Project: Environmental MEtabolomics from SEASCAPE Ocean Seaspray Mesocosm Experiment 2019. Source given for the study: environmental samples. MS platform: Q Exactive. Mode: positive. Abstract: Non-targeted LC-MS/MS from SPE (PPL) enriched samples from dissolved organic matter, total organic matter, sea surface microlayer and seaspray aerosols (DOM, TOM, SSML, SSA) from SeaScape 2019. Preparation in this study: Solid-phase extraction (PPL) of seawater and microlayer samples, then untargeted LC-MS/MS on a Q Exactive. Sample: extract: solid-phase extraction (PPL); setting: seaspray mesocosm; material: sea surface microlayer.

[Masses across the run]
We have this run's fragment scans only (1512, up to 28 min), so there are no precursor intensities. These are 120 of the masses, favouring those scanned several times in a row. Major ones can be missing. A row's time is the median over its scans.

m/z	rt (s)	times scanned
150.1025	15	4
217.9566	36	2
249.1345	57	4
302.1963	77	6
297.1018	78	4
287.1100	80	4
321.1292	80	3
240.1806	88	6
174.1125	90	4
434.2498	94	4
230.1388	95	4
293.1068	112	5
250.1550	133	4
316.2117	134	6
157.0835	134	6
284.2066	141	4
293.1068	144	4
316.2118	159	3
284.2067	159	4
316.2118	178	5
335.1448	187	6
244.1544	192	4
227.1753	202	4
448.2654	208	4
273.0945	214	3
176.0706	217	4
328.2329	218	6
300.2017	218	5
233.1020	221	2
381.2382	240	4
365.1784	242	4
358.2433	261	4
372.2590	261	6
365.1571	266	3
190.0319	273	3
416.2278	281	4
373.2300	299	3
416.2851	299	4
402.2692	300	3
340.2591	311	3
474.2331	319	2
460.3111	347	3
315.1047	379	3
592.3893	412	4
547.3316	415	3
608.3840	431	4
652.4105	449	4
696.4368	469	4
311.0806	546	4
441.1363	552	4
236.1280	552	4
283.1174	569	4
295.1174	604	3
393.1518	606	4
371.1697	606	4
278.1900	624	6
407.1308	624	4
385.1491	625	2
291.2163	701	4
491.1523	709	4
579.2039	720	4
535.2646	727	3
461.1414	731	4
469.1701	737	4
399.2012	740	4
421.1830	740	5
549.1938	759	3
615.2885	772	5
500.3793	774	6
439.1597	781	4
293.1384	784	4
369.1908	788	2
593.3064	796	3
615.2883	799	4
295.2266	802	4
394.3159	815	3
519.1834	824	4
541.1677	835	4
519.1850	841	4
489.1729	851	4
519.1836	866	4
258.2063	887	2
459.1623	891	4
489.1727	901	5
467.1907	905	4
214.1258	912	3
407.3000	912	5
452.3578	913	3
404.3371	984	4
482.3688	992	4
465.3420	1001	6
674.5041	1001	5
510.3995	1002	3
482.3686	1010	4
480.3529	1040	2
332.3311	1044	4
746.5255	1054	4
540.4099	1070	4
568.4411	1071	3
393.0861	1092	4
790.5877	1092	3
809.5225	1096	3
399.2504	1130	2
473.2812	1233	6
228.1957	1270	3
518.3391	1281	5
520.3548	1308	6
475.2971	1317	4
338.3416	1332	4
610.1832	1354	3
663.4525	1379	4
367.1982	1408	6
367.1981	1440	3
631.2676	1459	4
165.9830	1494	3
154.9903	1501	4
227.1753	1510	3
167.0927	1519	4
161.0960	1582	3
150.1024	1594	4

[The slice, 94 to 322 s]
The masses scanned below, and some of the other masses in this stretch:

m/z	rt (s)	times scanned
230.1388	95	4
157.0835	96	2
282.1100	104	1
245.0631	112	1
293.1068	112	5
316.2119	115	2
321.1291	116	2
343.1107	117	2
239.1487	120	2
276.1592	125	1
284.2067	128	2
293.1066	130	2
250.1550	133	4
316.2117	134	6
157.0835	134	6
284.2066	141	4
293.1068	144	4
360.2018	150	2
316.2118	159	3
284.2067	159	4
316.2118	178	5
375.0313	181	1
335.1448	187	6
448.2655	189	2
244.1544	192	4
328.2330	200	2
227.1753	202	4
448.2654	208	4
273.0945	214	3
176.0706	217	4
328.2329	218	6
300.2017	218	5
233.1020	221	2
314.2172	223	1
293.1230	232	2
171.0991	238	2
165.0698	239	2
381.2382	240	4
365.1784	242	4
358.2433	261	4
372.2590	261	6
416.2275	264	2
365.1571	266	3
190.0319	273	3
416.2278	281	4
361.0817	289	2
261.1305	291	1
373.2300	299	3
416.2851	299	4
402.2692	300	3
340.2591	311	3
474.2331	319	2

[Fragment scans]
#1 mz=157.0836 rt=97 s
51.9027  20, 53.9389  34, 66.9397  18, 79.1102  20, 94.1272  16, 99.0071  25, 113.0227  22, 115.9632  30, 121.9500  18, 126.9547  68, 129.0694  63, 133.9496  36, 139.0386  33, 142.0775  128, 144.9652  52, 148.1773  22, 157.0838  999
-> Small ions: 113.0227 C5H5O3+, 99.0071 C4H3O3+. Formula: undetermined. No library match.

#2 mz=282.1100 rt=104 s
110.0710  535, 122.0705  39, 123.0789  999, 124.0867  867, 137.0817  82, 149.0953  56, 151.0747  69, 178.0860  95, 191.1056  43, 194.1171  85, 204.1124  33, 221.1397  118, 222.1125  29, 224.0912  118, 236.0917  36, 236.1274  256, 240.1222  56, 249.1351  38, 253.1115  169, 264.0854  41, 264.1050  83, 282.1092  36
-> Small ions: 137.0817 C6H9N4+, 124.0867 C6H10N3+, 110.0710 C5H8N3+. Formula: undetermined. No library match.

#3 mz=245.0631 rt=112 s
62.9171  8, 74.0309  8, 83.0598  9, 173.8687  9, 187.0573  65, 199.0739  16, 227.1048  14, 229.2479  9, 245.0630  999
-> Ion formula probably C8H14NaO7+. Another ion of the same compound would help confirm this.

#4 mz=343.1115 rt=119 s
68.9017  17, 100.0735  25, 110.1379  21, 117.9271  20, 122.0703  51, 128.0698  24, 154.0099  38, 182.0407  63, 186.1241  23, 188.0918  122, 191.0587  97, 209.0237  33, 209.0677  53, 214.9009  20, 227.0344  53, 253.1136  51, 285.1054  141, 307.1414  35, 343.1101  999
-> Ion formula probably C12H20N2NaO8+. A better scan would help confirm this.
Peaks:
- 128.0698: C6H10NO2+
- 154.0099: C4H5NNaO4+ (loss of C8H15NO4)
- 188.0918: C8H14NO4+ (loss of C4H6NNaO4)
- 285.1054: C10H18N2NaO6+ (loss of C2H2O2)
- 343.1101: C12H20N2NaO8+ (precursor)
Ranked candidates for C12H20N2O8 [M+Na]+:
- O=C(O)CN(CCCCN(CC(=O)O)CC(=O)O)CC(=O)O: 23%
- O=C(O)CCN(CCC(=O)O)CCN(CC(=O)O)CC(=O)O: 7%
- CC(=O)OCCN(CCN(CC(=O)O)CC(=O)O)CC(=O)O: 6%
- not listed: 64%

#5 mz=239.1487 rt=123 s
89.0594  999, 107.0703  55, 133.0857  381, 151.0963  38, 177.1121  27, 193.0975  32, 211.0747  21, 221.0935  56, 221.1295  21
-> Likely pentaethylene glycol, OCCOCCOCCOCCOCCO (C10H22O6, [M+H]+). Likely class: Organooxygen compounds.
Peaks:
- 89.0594: C4H9O2+ (loss of C6H14O4)
- 107.0703: C4H11O3+ (loss of C6H12O3)
- 133.0857: C6H13O3+ (loss of C4H10O3)
Ranked candidates for C10H22O6 [M+H]+:
- pentaethylene glycol, OCCOCCOCCOCCOCCO: 83%
- not listed: 17%

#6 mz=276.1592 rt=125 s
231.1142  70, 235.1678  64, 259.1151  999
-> Ion formula probably C16H22NO3+. A better scan would help confirm this. Some main peaks are unassigned, so the spectrum may be mixed.

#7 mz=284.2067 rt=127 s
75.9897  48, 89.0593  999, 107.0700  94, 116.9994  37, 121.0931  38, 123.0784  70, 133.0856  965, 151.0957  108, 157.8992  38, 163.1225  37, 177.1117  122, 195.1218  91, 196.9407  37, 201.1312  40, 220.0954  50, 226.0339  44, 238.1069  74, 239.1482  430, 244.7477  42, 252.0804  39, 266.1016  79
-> [M+NH4]+ of C12H26O6; best candidate, uncertain: 3,6,9,12,15-Pentaoxaheptadecan-1-ol, CCOCCOCCOCCOCCOCCO. Likely class: Organooxygen compounds.
Peaks:
- 89.0593: C4H9O2+
- 107.0700: C4H11O3+ (loss of C8H19NO3)
- 133.0856: C6H13O3+
- 151.0957: C6H15O4+ (loss of C6H15NO2)
- 195.1218: C8H19O5+ (loss of C4H11NO)
- 239.1482: C10H23O6+ (loss of C2H7N)
Ranked candidates for C12H26O6 [M+NH4]+:
- 3,6,9,12,15-Pentaoxaheptadecan-1-ol, CCOCCOCCOCCOCCOCCO: 53%
- not listed: 47%

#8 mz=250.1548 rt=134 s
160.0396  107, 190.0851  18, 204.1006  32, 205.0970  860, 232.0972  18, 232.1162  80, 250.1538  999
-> Losses from the precursor: C2H7N to 205.0970. Candidate ion formulas, none certain: C13H20N3O2+ 0.26. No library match.

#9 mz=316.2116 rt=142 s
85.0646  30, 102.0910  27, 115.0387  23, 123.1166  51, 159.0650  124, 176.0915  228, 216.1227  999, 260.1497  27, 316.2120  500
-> [M+H]+ of C16H29NO5; best candidate, uncertain: COC(=O)CCC(=O)OCCN1C(C)(C)CC(O)CC1(C)C.
Peaks:
- 123.1166: C9H15+ (loss of C7H15NO5)
- 159.0650: C7H11O4+ (loss of C9H19NO)
- 176.0915: C7H14NO4+ (loss of C9H16O)
- 216.1227: C10H18NO4+ (loss of C6H12O)
- 316.2120: C16H30NO5+ (precursor)
Ranked candidates for C16H29NO5 [M+H]+:
- COC(=O)CCC(=O)OCCN1C(C)(C)CC(O)CC1(C)C: 66%
- C=C(CC(=O)OC)OOCCN1C(C)(C)CC(O)CC1(C)C: 6%
- COC(=O)CCC(=O)OCCN1C(C)(C)CCC(O)C1(C)C: 3%
- not listed: 25%

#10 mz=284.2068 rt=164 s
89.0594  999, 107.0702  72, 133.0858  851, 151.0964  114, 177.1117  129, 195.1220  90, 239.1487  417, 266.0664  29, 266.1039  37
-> [M+NH4]+ of C12H26O6; best candidate, uncertain: 3,6,9,12,15-Pentaoxaheptadecan-1-ol, CCOCCOCCOCCOCCOCCO.
Peaks:
- 89.0594: C4H9O2+
- 107.0702: C4H11O3+ (loss of C8H19NO3)
- 133.0858: C6H13O3+
- 151.0964: C6H15O4+ (loss of C6H15NO2)
- 195.1220: C8H19O5+ (loss of C4H11NO)
- 239.1487: C10H23O6+ (loss of C2H7N)
Ranked candidates for C12H26O6 [M+NH4]+:
- 3,6,9,12,15-Pentaoxaheptadecan-1-ol, CCOCCOCCOCCOCCOCCO: 54%
- not listed: 46%

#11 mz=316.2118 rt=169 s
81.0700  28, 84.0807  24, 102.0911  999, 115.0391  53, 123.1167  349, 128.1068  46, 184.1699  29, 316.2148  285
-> Likely formula C16H29NO5 ([M+H]+, ion C16H30NO5+).
Peaks:
- 102.0911: C5H12NO+
- 115.0391: C5H7O3+
- 123.1167: C9H15+ (loss of C7H15NO5)
- 128.1068: C7H14NO+ (loss of C9H16O4)
- 316.2148: C16H30NO5+ (precursor)
Ranked candidates for C16H29NO5 [M+H]+:
- COC(=O)CCC(=O)OCCN1C(C)(C)CC(O)CC1(C)C: 11%
- CC1(C)CC(OC(=O)CCCC(=O)O)CC(C)(C)N1CCO (in silico): 3%
- COC(=O)CCC(=O)OC1CC(C)(C)N(CCO)C(C)(C)C1 (in silico): 3%
- not listed: 83%

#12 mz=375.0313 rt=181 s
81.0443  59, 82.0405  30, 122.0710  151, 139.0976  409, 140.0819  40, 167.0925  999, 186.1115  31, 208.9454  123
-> Small ions: 167.0925 C7H11N4O+, 139.0976 C6H11N4+, 122.0710 C6H8N3+, 81.0443 C4H5N2+. Formula: undetermined. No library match.

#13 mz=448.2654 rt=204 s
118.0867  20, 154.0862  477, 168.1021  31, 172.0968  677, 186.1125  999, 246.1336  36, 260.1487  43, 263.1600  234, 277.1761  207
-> Ion formula probably C20H38N3O8+.
Peaks:
- 154.0862: C8H12NO2+
- 172.0968: C8H14NO3+
- 186.1125: C9H16NO3+
- 260.1487: C12H22NO5+ (loss of C8H16N2O3)
- 263.1600: C11H23N2O5+ (loss of C9H15NO3)
- 277.1761: C12H25N2O5+ (loss of C8H13NO3)

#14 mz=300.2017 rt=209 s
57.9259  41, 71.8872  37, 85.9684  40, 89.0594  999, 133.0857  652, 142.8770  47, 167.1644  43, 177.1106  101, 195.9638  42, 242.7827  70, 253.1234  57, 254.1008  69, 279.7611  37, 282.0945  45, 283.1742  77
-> Likely Hexaethylene glycol, OCCOCCOCCOCCOCCOCCO (C12H26O7, [M+NH4]+). A better scan would help confirm this.
Peaks:
- 89.0594: C4H9O2+
- 133.0857: C6H13O3+
- 283.1742: C12H27O7+ (loss of NH3)
Ranked candidates for C12H26O7 [M+NH4]+:
- Hexaethylene glycol, OCCOCCOCCOCCOCCOCCO: 84%
- not listed: 16%

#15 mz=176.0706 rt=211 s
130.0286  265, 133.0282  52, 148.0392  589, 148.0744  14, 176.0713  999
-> [M+H]+ of C10H9NO2; best candidate, uncertain: 2-ethylisoindole-1,3-dione, CCN1C(=O)c2ccccc2C1=O.
Peaks:
- 133.0282: C8H5O2+ (loss of C2H5N)
- 148.0392: C8H6NO2+ (loss of C2H4)
- 176.0713: C10H10NO2+ (precursor)
Ranked candidates for C10H9NO2 [M+H]+:
- 2-ethylisoindole-1,3-dione, CCN1C(=O)c2ccccc2C1=O: 57%
- not listed: 43%

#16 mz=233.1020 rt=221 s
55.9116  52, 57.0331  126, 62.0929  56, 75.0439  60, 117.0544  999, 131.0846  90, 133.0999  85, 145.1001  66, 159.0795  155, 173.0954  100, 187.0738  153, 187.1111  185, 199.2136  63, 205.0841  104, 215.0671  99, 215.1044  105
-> The ion at 117.0544 would be the monomer if this is a proton-bound dimer. Small ions: 173.0954 C12H13O+, 117.0544 C5H9O3+, 75.0439 C3H7O2+, 57.0331 C3H5O+. Candidate ion formulas, none certain: C10H17O6+ 0.12. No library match.

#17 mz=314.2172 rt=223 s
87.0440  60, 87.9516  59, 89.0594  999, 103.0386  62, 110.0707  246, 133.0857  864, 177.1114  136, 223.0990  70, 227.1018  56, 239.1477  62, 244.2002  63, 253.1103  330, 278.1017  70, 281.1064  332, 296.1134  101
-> Likely formula C13H28O7 ([M+NH4]+, ion C13H32NO7+). A better scan would help confirm this.
Peaks:
- 87.0440: C4H7O2+
- 89.0594: C4H9O2+
- 103.0386: C4H7O3+
- 133.0857: C6H13O3+
- 239.1477: C10H23O6+ (loss of C3H9NO)
Ranked candidates for C13H28O7 [M+NH4]+:
- hexaethylene glycol monomethyl ether, COCCOCCOCCOCCOCCOCCO: 45%
- OCCCOCCOCCOCCOCCOCCO: 5%
- not listed: 50%

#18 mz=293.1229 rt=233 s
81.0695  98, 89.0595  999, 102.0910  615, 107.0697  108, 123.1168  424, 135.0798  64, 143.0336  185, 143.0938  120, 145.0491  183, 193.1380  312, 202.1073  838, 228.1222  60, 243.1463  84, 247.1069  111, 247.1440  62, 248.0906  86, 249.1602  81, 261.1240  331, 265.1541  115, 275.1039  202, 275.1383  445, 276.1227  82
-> Ion formula probably C12H21O8+.

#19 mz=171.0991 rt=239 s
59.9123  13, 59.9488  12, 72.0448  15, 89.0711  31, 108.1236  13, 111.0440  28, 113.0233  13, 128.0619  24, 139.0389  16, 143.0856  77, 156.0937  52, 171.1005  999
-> Small ions: 111.0440 C6H7O2+. Formula: undetermined. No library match.

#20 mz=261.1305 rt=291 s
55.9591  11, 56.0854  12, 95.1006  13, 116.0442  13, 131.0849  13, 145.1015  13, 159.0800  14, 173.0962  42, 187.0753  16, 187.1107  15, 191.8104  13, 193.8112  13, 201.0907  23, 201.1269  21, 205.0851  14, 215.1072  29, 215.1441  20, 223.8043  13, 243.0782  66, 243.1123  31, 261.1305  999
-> Small ions: 145.1015 C11H13+, 131.0849 C10H11+. Formula: undetermined. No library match.

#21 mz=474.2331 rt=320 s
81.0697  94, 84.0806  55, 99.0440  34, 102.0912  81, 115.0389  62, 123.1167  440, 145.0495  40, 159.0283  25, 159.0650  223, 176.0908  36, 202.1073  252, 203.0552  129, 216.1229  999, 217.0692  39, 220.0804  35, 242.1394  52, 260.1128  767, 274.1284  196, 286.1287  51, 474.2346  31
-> Ion formula probably C22H36NO10+.
Peaks:
- 81.0697: C6H9+
- 84.0806: C5H10N+
- 102.0912: C5H12NO+
- 115.0389: C5H7O3+
- 123.1167: C9H15+
- 159.0650: C7H11O4+
- 202.1073: C9H16NO4+
- 203.0552: C8H11O6+
- 216.1229: C10H18NO4+
- 260.1128: C11H18NO6+
- 274.1284: C12H20NO6+
- 286.1287: C13H20NO6+ (loss of C9H16O4)
- 474.2346: C22H36NO10+ (precursor)

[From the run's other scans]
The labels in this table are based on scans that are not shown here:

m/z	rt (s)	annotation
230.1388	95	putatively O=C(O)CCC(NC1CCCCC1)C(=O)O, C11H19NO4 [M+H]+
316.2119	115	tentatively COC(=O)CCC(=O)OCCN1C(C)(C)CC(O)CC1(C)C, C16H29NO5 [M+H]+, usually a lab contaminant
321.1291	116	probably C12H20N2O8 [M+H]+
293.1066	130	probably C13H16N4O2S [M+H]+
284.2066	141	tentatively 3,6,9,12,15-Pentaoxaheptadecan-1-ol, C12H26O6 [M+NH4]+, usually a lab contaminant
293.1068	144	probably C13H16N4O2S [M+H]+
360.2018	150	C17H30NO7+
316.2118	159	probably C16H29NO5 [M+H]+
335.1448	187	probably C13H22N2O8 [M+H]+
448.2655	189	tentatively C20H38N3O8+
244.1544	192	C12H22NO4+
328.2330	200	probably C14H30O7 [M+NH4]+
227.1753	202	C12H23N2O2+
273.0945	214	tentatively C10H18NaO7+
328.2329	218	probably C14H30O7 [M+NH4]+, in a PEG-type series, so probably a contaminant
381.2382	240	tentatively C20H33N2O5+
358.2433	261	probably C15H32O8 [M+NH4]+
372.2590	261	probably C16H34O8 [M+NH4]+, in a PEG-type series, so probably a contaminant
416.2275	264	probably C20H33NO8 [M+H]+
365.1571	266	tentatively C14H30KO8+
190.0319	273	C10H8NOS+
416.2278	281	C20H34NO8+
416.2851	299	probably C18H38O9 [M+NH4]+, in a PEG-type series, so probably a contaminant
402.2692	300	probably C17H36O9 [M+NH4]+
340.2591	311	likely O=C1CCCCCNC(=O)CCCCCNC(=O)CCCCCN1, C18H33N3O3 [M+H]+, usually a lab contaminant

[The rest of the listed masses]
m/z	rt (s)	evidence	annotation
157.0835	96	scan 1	unknown
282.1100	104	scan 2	unknown
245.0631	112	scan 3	tentatively C8H14NaO7+
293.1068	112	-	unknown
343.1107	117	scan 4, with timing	probably [M+Na]+ of the molecule that gives 321.1291 (C12H20N2O8)
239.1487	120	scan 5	likely pentaethylene glycol, C10H22O6 [M+H]+, usually a lab contaminant
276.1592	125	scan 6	tentatively C16H22NO3+ (the spectrum may be mixed)
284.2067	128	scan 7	tentatively 3,6,9,12,15-Pentaoxaheptadecan-1-ol, C12H26O6 [M+NH4]+, usually a lab contaminant
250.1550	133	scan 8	unknown
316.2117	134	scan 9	tentatively COC(=O)CCC(=O)OCCN1C(C)(C)CC(O)CC1(C)C, C16H29NO5 [M+H]+, usually a lab contaminant
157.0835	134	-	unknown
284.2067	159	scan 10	tentatively 3,6,9,12,15-Pentaoxaheptadecan-1-ol, C12H26O6 [M+NH4]+, usually a lab contaminant
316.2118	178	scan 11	probably C16H29NO5 [M+H]+
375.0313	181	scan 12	unknown
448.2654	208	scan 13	tentatively C20H38N3O8+
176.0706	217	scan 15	tentatively 2-ethylisoindole-1,3-dione, C10H9NO2 [M+H]+
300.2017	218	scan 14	likely Hexaethylene glycol, C12H26O7 [M+NH4]+, usually a lab contaminant
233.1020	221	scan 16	unknown
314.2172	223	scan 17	probably C13H28O7 [M+NH4]+
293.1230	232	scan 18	tentatively C12H21O8+
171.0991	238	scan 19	unknown
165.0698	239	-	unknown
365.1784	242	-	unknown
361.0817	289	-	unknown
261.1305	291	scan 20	unknown
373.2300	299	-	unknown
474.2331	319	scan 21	tentatively C22H36NO10+

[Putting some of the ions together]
- At 116 s, 2 masses probably come from one molecule, C12H20N2O8: 321.1291 [M+H]+ and 343.1107 [M+Na]+.